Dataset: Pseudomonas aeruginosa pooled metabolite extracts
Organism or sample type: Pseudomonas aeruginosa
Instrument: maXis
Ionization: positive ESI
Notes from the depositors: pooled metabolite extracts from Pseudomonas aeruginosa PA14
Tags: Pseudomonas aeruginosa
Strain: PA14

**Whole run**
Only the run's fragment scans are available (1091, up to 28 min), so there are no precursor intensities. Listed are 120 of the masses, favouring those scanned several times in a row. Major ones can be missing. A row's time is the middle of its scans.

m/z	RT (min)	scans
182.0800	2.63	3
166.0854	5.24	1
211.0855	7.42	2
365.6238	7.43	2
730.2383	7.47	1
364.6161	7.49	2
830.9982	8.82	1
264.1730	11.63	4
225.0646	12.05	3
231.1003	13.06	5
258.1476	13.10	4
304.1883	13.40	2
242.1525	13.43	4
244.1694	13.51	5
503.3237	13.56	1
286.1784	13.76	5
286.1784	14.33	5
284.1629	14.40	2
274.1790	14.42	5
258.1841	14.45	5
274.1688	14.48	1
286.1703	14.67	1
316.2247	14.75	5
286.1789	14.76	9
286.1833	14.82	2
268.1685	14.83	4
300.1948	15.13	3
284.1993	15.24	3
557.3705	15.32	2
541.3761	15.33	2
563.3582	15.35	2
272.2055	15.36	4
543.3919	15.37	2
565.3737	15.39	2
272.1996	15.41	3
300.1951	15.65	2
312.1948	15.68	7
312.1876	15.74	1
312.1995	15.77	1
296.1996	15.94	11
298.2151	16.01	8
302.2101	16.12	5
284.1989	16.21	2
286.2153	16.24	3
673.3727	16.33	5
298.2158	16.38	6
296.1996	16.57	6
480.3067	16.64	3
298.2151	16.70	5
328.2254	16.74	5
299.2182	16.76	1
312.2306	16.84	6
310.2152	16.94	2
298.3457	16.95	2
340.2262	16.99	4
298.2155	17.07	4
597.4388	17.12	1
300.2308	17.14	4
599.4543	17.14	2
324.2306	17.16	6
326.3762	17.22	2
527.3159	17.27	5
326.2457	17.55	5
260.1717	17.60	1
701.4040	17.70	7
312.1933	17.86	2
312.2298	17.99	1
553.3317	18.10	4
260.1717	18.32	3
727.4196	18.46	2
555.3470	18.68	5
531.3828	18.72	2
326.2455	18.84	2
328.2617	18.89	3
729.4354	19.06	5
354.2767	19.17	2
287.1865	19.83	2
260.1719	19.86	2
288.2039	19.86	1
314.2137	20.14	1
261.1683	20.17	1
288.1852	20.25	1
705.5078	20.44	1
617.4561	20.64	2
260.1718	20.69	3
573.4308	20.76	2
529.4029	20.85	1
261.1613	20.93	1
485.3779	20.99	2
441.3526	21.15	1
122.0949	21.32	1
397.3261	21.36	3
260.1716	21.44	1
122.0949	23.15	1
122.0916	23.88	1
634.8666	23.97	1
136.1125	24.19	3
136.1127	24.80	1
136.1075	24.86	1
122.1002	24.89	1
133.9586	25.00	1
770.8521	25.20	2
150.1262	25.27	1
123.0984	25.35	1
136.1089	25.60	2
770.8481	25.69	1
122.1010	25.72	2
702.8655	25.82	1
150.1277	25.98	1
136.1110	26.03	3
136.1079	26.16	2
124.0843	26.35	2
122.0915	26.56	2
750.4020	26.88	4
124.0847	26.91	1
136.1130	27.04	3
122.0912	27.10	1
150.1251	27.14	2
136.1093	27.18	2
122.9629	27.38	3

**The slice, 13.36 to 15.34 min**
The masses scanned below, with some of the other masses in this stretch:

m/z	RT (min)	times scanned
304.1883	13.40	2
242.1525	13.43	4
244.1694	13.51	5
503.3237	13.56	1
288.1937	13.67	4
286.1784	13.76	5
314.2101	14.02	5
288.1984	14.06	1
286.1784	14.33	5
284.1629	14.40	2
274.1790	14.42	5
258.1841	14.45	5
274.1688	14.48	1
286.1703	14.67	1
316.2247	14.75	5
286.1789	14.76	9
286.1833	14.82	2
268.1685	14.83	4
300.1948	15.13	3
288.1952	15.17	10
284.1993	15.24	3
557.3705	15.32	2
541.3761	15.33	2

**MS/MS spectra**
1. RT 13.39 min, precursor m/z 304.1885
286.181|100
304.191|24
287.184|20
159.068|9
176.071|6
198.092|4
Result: Tentative composition C18H26NO3+.
Annotated peaks:
176.071 = C10H10NO2+
286.181 = C18H24NO2+
304.191 = C18H26NO3+ precursor

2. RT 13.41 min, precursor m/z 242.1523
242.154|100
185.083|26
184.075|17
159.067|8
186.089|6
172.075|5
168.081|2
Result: Level 4: C16H20NO+.
Annotated peaks:
159.067 = C10H9NO+•
168.081 = C12H10N+
172.075 = C11H10NO+
184.075 = C12H10NO+
185.083 = C12H11NO+•
242.154 = C16H20NO+ precursor

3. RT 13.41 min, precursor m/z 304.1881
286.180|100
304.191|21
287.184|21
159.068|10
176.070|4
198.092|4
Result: Tentative composition C18H26NO3+.
Annotated peaks:
176.070 = C10H10NO2+
286.180 = C18H24NO2+
304.191 = C18H26NO3+ precursor

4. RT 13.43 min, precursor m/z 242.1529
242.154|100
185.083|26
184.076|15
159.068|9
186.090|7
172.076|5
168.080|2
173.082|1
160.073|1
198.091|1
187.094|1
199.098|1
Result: Formula candidates: C16H20NO+ 0.93. The first would be C16H19NO as [M+H]+. Under C16H20NO+: fragments: 184.076 C12H10NO+, 172.076 C11H10NO+, 168.080 C12H10N+. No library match.

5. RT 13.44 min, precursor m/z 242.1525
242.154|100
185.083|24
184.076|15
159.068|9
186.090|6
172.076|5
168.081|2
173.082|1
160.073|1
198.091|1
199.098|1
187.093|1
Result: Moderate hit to 2-(hept-2-en-1-yl)quinolin-4(1H)-one, CCCCC=CCc1cc(=O)c2ccccc2[nH]1; C16H19NO as [M+H]+. The formula is firmer than the structure.
Annotated peaks:
159.068 = C10H9NO+•
172.076 = C11H10NO+
184.076 = C12H10NO+
185.083 = C12H11NO+•
198.091 = C13H12NO+
242.154 = C16H20NO+ precursor

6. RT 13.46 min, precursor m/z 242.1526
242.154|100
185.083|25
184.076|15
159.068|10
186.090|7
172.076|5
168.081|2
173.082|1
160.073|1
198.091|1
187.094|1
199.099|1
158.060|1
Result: Formula C16H19NO, ion [M+H]+. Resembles 2-(hept-2-en-1-yl)quinolin-4(1H)-one (CCCCC=CCc1cc(=O)c2ccccc2[nH]1) but not peak for peak; possibly an isomer.
Annotated peaks:
158.060 = C10H8NO+
159.068 = C10H9NO+•
172.076 = C11H10NO+
184.076 = C12H10NO+
185.083 = C12H11NO+•
198.091 = C13H12NO+
242.154 = C16H20NO+ precursor

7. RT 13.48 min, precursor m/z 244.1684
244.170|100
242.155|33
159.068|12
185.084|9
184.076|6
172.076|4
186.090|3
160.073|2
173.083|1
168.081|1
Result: C16H21NO, seen as [M+H]+; assigned to HHQ, CCCCCCCc1cc(=O)c2ccccc2[nH]1.

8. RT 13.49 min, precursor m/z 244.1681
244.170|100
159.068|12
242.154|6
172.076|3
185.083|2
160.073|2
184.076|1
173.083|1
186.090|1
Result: Ion formula C16H22NO+; adduct and structure open.
Annotated peaks:
159.068 = C10H9NO+•
172.076 = C11H10NO+
186.090 = C12H12NO+
244.170 = C16H22NO+ precursor

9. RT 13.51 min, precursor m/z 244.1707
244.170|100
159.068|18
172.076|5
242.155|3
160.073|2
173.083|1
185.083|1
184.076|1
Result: C16H21NO, seen as [M+H]+; assigned to HHQ, CCCCCCCc1cc(=O)c2ccccc2[nH]1. Likely class: Quinolines and derivatives.
Candidates for C16H21NO [M+H]+, with the chance of each:
HHQ, CCCCCCCc1cc(=O)c2ccccc2[nH]1: 0.92
something else: 0.08
Annotated peaks:
159.068 = C10H9NO+•
172.076 = C11H10NO+
244.170 = C16H22NO+ precursor

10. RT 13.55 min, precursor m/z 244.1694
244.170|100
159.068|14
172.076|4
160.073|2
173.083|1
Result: C16H21NO, seen as [M+H]+; assigned to HHQ, CCCCCCCc1cc(=O)c2ccccc2[nH]1.
Candidates for C16H21NO [M+H]+, with the chance of each:
HHQ, CCCCCCCc1cc(=O)c2ccccc2[nH]1: 1.00
something else: 0.00
Annotated peaks:
159.068 = C10H9NO+•
172.076 = C11H10NO+
244.170 = C16H22NO+ precursor

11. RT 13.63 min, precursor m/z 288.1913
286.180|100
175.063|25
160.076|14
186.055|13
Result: Tentative composition C18H26NO2+.

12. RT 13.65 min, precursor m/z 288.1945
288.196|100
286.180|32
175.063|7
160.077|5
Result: Tentative composition C18H26NO2+.

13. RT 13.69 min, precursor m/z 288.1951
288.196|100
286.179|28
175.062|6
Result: Tentative composition C18H26NO2+.

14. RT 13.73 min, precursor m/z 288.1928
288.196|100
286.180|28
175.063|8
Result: Tentative composition C18H26NO2+. A better scan would help confirm this.

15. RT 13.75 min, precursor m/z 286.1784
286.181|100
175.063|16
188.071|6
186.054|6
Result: Tentative composition C18H24NO2+.
Candidates for C18H23NO2 [M+H]+, with the chance of each:
CCCCCCCC=Cc1[nH]c2ccccc2c(=O)c1O (in silico): 0.16
something else: 0.84
Annotated peaks:
175.063 = C10H9NO2+•
186.054 = C11H8NO2+
188.071 = C11H10NO2+
286.181 = C18H24NO2+ precursor

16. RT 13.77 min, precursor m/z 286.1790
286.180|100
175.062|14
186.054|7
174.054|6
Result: Ion C18H24NO2+, likely [M+H]+ of C18H23NO2; structure open. Likely class: Quinolines and derivatives.
Candidates for C18H23NO2 [M+H]+, with the chance of each:
O=c1[nH]c2cc(O)ccc2cc1CCCC1CCCCC1 (in silico): 0.09
1-hydroxy-2-(non-1-en-1-yl)quinolin-4-one, CCCCCCCC=Cc1cc(=O)c2ccccc2n1O: 0.03
something else: 0.88
Annotated peaks:
174.054 = C10H8NO2+
175.062 = C10H9NO2+•
186.054 = C11H8NO2+
286.180 = C18H24NO2+ precursor

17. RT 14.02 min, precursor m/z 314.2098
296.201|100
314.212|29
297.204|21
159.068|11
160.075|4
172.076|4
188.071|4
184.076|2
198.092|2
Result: Tentative composition C20H28NO2+.
Annotated peaks:
159.068 = C10H9NO+•
160.075 = C10H10NO+
172.076 = C11H10NO+
296.201 = C20H26NO+
314.212 = C20H28NO2+ precursor

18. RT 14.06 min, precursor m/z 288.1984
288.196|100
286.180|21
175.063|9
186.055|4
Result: Probably not a sample metabolite as such: calcium adduct ion, CaC17H30N+.

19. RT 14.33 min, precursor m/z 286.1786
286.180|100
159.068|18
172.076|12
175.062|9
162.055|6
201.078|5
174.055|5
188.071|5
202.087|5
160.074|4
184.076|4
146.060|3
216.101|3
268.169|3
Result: [M+H]+ of C18H23NO2; best candidate, uncertain: 1-hydroxy-2-(non-1-en-1-yl)quinolin-4-one, CCCCCCCC=Cc1cc(=O)c2ccccc2n1O.
Candidates for C18H23NO2 [M+H]+, with the chance of each:
1-hydroxy-2-(non-1-en-1-yl)quinolin-4-one, CCCCCCCC=Cc1cc(=O)c2ccccc2n1O: 0.55
CCCCCC=CCc1c(C)c(O)c2ccccc2[n+]1[O-]: 0.17
something else: 0.28
Annotated peaks:
146.060 = C9H8NO+
159.068 = C10H9NO+•
160.074 = C10H10NO+
162.055 = C9H8NO2+
172.076 = C11H10NO+
174.055 = C10H8NO2+
175.062 = C10H9NO2+•
184.076 = C12H10NO+
188.071 = C11H10NO2+
201.078 = C12H11NO2+•
202.087 = C12H12NO2+
216.101 = C13H14NO2+
268.169 = C18H22NO+
286.180 = C18H24NO2+ precursor

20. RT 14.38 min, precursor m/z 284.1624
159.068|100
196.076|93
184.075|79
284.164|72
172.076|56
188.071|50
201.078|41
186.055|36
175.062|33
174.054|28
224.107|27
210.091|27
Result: Best formula C18H21NO2 as [M+H]+; not identified further.
Annotated peaks:
159.068 = C10H9NO+•
172.076 = C11H10NO+
174.054 = C10H8NO2+
175.062 = C10H9NO2+•
184.075 = C12H10NO+
186.055 = C11H8NO2+
188.071 = C11H10NO2+
196.076 = C13H10NO+
201.078 = C12H11NO2+•
210.091 = C14H12NO+
224.107 = C15H14NO+
284.164 = C18H22NO2+ precursor

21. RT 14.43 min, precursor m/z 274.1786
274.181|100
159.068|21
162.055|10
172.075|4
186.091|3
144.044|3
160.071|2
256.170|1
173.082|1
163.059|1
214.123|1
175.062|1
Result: Ion C17H24NO2+, likely [M+H]+ of C17H23NO2; structure open.
Candidates for C17H23NO2 [M+H]+, with the chance of each:
2-n-octyl-4-hydroxyquinoline N-oxide, CCCCCCCCc1cc(O)c2ccccc2[n+]1[O-]: 0.48
2-heptyl-1-methoxy-4(1H)-quinolinone, CCCCCCCc1cc(=O)c2ccccc2n1OC: 0.05
something else: 0.47
Annotated peaks:
144.044 = C9H6NO+
159.068 = C10H9NO+•
162.055 = C9H8NO2+
172.075 = C11H10NO+
186.091 = C12H12NO+
256.170 = C17H22NO+
274.181 = C17H24NO2+ precursor

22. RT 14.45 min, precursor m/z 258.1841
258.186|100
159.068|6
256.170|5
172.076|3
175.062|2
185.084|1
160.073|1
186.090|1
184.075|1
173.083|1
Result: [M+H]+ of C17H23NO; best candidate, uncertain: 2-n-octyl-4-hydroxyquinoline, CCCCCCCCc1cc(=O)c2ccccc2[nH]1.

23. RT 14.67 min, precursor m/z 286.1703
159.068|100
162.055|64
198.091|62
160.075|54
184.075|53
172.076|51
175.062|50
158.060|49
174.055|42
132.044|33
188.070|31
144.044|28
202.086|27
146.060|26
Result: Formula: undetermined. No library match.

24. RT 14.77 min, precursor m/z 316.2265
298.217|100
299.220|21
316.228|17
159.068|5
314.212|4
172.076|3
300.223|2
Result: Ion C20H30NO2+, likely [M+H]+ of C20H29NO2; structure open. Likely class: Quinolines and derivatives.
Annotated peaks:
298.217 = C20H28NO+
316.228 = C20H30NO2+ precursor

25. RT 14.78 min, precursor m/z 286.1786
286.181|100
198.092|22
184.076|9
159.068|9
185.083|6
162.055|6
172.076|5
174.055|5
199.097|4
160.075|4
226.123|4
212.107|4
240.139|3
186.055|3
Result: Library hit: c12ccccc1[n+]([O-])c(CC=CCCCCC)c(C)c2O; C18H23NO2; [M+H]+.
Annotated peaks:
159.068 = C10H9NO+•
160.075 = C10H10NO+
162.055 = C9H8NO2+
172.076 = C11H10NO+
174.055 = C10H8NO2+
184.076 = C12H10NO+
185.083 = C12H11NO+•
186.055 = C11H8NO2+
198.092 = C13H12NO+
212.107 = C14H14NO+
226.123 = C15H16NO+
240.139 = C16H18NO+
286.181 = C18H24NO2+ precursor

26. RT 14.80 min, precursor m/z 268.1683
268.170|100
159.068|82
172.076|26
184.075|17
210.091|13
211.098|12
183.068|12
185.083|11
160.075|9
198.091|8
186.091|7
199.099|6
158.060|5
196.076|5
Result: Elutes with scan 25, and together they fit one molecule, C18H23NO2, as [M+H]+ there and [M+H-H2O]+ here. That would make the ion C18H22NO+.
Annotated peaks:
158.060 = C10H8NO+
159.068 = C10H9NO+•
160.075 = C10H10NO+
172.076 = C11H10NO+
183.068 = C12H9NO+•
184.075 = C12H10NO+
185.083 = C12H11NO+•
186.091 = C12H12NO+
196.076 = C13H10NO+
198.091 = C13H12NO+
210.091 = C14H12NO+
211.098 = C14H13NO+•
268.170 = C18H22NO+ precursor

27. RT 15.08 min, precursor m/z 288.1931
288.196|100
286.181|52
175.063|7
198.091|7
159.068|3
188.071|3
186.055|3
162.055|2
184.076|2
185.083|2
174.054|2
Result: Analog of HMNQ (CCCCCCCCCc1nc2ccccc2c(O)c1C); mass difference +1.9793, +O -CH2. 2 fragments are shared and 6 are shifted. That gives C18H25NO2 ([M+H]+). The formula is firmer than the structure.
Annotated peaks:
162.055 = C9H8NO2+
174.054 = C10H8NO2+
175.063 = C10H9NO2+•
188.071 = C11H10NO2+
288.196 = C18H26NO2+ precursor

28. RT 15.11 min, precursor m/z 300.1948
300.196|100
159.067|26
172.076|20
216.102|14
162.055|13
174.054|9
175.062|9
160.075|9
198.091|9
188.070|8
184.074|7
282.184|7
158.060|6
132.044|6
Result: Ion C19H26NO2+, likely [M+H]+ of C19H25NO2; structure open.
Candidates for C19H25NO2 [M+H]+, with the chance of each:
1-hydroxy-3-methyl-2-[(E)-non-2-enyl]quinolin-4-one, CCCCCCC=CCc1c(C)c(=O)c2ccccc2n1O: 0.15
CCCCCCCCC=Cc1cc(=O)c2ccccc2n1O (in silico): 0.07
something else: 0.78
Annotated peaks:
132.044 = C8H6NO+
158.060 = C10H8NO+
159.067 = C10H9NO+•
160.075 = C10H10NO+
162.055 = C9H8NO2+
172.076 = C11H10NO+
174.054 = C10H8NO2+
175.062 = C10H9NO2+•
188.070 = C11H10NO2+
198.091 = C13H12NO+
216.102 = C13H14NO2+
282.184 = C19H24NO+
300.196 = C19H26NO2+ precursor

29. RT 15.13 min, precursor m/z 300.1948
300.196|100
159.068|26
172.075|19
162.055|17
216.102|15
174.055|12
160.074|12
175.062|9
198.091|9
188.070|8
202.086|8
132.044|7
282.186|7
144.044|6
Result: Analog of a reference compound (CCCCCC=CCc1c(C)c(O)c2ccccc2[n+]1[O-]); mass difference +14.0157, +CH2. (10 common, 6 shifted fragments) So [M+H]+ of C19H25NO2. The scaffold is a hypothesis.
Annotated peaks:
132.044 = C8H6NO+
144.044 = C9H6NO+
159.068 = C10H9NO+•
160.074 = C10H10NO+
162.055 = C9H8NO2+
172.075 = C11H10NO+
174.055 = C10H8NO2+
175.062 = C10H9NO2+•
188.070 = C11H10NO2+
198.091 = C13H12NO+
202.086 = C12H12NO2+
216.102 = C13H14NO2+
282.186 = C19H24NO+
300.196 = C19H26NO2+ precursor

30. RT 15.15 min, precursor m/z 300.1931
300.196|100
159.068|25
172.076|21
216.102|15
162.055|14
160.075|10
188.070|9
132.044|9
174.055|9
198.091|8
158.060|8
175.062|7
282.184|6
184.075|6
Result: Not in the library, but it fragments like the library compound (CCCCCC=CCc1c(C)c(O)c2ccccc2[n+]1[O-]) offset by +14.0157 = +CH2. 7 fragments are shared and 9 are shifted. That gives C19H25NO2 ([M+H]+). The formula is firmer than the structure.
Annotated peaks:
132.044 = C8H6NO+
158.060 = C10H8NO+
159.068 = C10H9NO+•
160.075 = C10H10NO+
162.055 = C9H8NO2+
172.076 = C11H10NO+
174.055 = C10H8NO2+
175.062 = C10H9NO2+•
184.075 = C12H10NO+
188.070 = C11H10NO2+
198.091 = C13H12NO+
216.102 = C13H14NO2+
282.184 = C19H24NO+
300.196 = C19H26NO2+ precursor

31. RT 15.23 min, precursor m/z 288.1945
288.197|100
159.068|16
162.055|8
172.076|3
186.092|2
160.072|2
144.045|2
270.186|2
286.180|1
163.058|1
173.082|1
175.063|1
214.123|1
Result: Ion formula C18H26NO2+; adduct and structure open.
Annotated peaks:
144.045 = C9H6NO+
159.068 = C10H9NO+•
162.055 = C9H8NO2+
172.076 = C11H10NO+
186.092 = C12H12NO+
214.123 = C14H16NO+
270.186 = C18H24NO+
288.197 = C18H26NO2+ precursor

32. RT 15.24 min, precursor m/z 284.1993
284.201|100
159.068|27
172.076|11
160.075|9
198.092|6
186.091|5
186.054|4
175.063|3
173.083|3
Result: Ion C19H26NO+, likely [M+H]+ of C19H25NO; structure open.
Candidates for C19H25NO [M+H]+, with the chance of each:
CCCCCCCC=CCc1cc(=O)c2ccccc2[nH]1 (in silico): 0.10
something else: 0.90
Annotated peaks:
159.068 = C10H9NO+•
160.075 = C10H10NO+
172.076 = C11H10NO+
186.091 = C12H12NO+
198.092 = C13H12NO+
284.201 = C19H26NO+ precursor

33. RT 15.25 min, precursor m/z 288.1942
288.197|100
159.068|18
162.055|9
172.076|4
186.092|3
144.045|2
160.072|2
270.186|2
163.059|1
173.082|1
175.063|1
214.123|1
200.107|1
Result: Ion formula C18H26NO2+; adduct and structure open. Likely class: Quinolines and derivatives.
Annotated peaks:
144.045 = C9H6NO+
159.068 = C10H9NO+•
162.055 = C9H8NO2+
172.076 = C11H10NO+
186.092 = C12H12NO+
270.186 = C18H24NO+
288.197 = C18H26NO2+ precursor

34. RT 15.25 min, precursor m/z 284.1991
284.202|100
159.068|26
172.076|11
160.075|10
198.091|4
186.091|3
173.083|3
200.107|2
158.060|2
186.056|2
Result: Ion C19H26NO+, likely [M+H]+ of C19H25NO; structure open.
Candidates for C19H25NO [M+H]+, with the chance of each:
CCCCCCCC=CCc1cc(=O)c2ccccc2[nH]1 (in silico): 0.10
something else: 0.90
Annotated peaks:
158.060 = C10H8NO+
159.068 = C10H9NO+•
160.075 = C10H10NO+
172.076 = C11H10NO+
173.083 = C11H11NO+•
186.091 = C12H12NO+
198.091 = C13H12NO+
200.107 = C13H14NO+
284.202 = C19H26NO+ precursor

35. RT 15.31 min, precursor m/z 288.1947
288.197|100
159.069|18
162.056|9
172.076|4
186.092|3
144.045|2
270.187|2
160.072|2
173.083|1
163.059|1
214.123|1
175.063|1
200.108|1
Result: Ion formula C18H26NO2+; adduct and structure open. Likely class: Quinolines and derivatives.
Annotated peaks:
144.045 = C9H6NO+
159.069 = C10H9NO+•
162.056 = C9H8NO2+
172.076 = C11H10NO+
186.092 = C12H12NO+
214.123 = C14H16NO+
270.187 = C18H24NO+
288.197 = C18H26NO2+ precursor

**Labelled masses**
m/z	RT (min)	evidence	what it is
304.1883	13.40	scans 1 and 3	tentatively C18H26NO3+
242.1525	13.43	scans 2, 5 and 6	tentatively 2-(hept-2-en-1-yl)quinolin-4(1H)-one or an isomer, C16H19NO [M+H]+
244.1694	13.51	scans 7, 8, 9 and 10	likely HHQ, C16H21NO [M+H]+
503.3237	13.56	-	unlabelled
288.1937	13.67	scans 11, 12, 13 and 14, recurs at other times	tentatively C18H26NO2+ (perhaps background, or a peak's tail)
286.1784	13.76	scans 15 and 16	probably C18H23NO2 [M+H]+
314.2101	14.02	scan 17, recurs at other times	tentatively C20H28NO2+ (perhaps background, or a peak's tail)
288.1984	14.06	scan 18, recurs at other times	probably a calcium adduct ion (perhaps background, or a peak's tail)
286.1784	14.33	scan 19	tentatively 1-hydroxy-2-(non-1-en-1-yl)quinolin-4-one, C18H23NO2 [M+H]+
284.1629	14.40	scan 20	probably C18H21NO2 [M+H]+
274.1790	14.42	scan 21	probably C17H23NO2 [M+H]+
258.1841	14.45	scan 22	tentatively 2-n-octyl-4-hydroxyquinoline, C17H23NO [M+H]+
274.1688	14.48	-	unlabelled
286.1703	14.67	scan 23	unlabelled
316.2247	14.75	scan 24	probably C20H29NO2 [M+H]+
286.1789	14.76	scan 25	putatively CCCCCC=CCc1c(C)c(O)c2ccccc2[n+]1[O-], C18H23NO2 [M+H]+
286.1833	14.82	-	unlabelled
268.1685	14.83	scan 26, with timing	probably [M+H-H2O]+ of the molecule that gives 286.1789 (putatively CCCCCC=CCc1c(C)c(O)c2ccccc2[n+]1[O-])
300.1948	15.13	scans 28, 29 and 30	probably C19H25NO2 [M+H]+
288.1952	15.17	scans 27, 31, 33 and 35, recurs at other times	probably C18H25NO2 [M+H]+ (perhaps background, or a peak's tail)
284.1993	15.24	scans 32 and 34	probably C19H25NO [M+H]+
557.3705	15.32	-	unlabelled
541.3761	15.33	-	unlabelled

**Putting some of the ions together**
- At 14.76 min, 2 masses probably come from one molecule, putatively CCCCCC=CCc1c(C)c(O)c2ccccc2[n+]1[O-] (C18H23NO2): 286.1789 [M+H]+ and 268.1685 [M+H-H2O]+.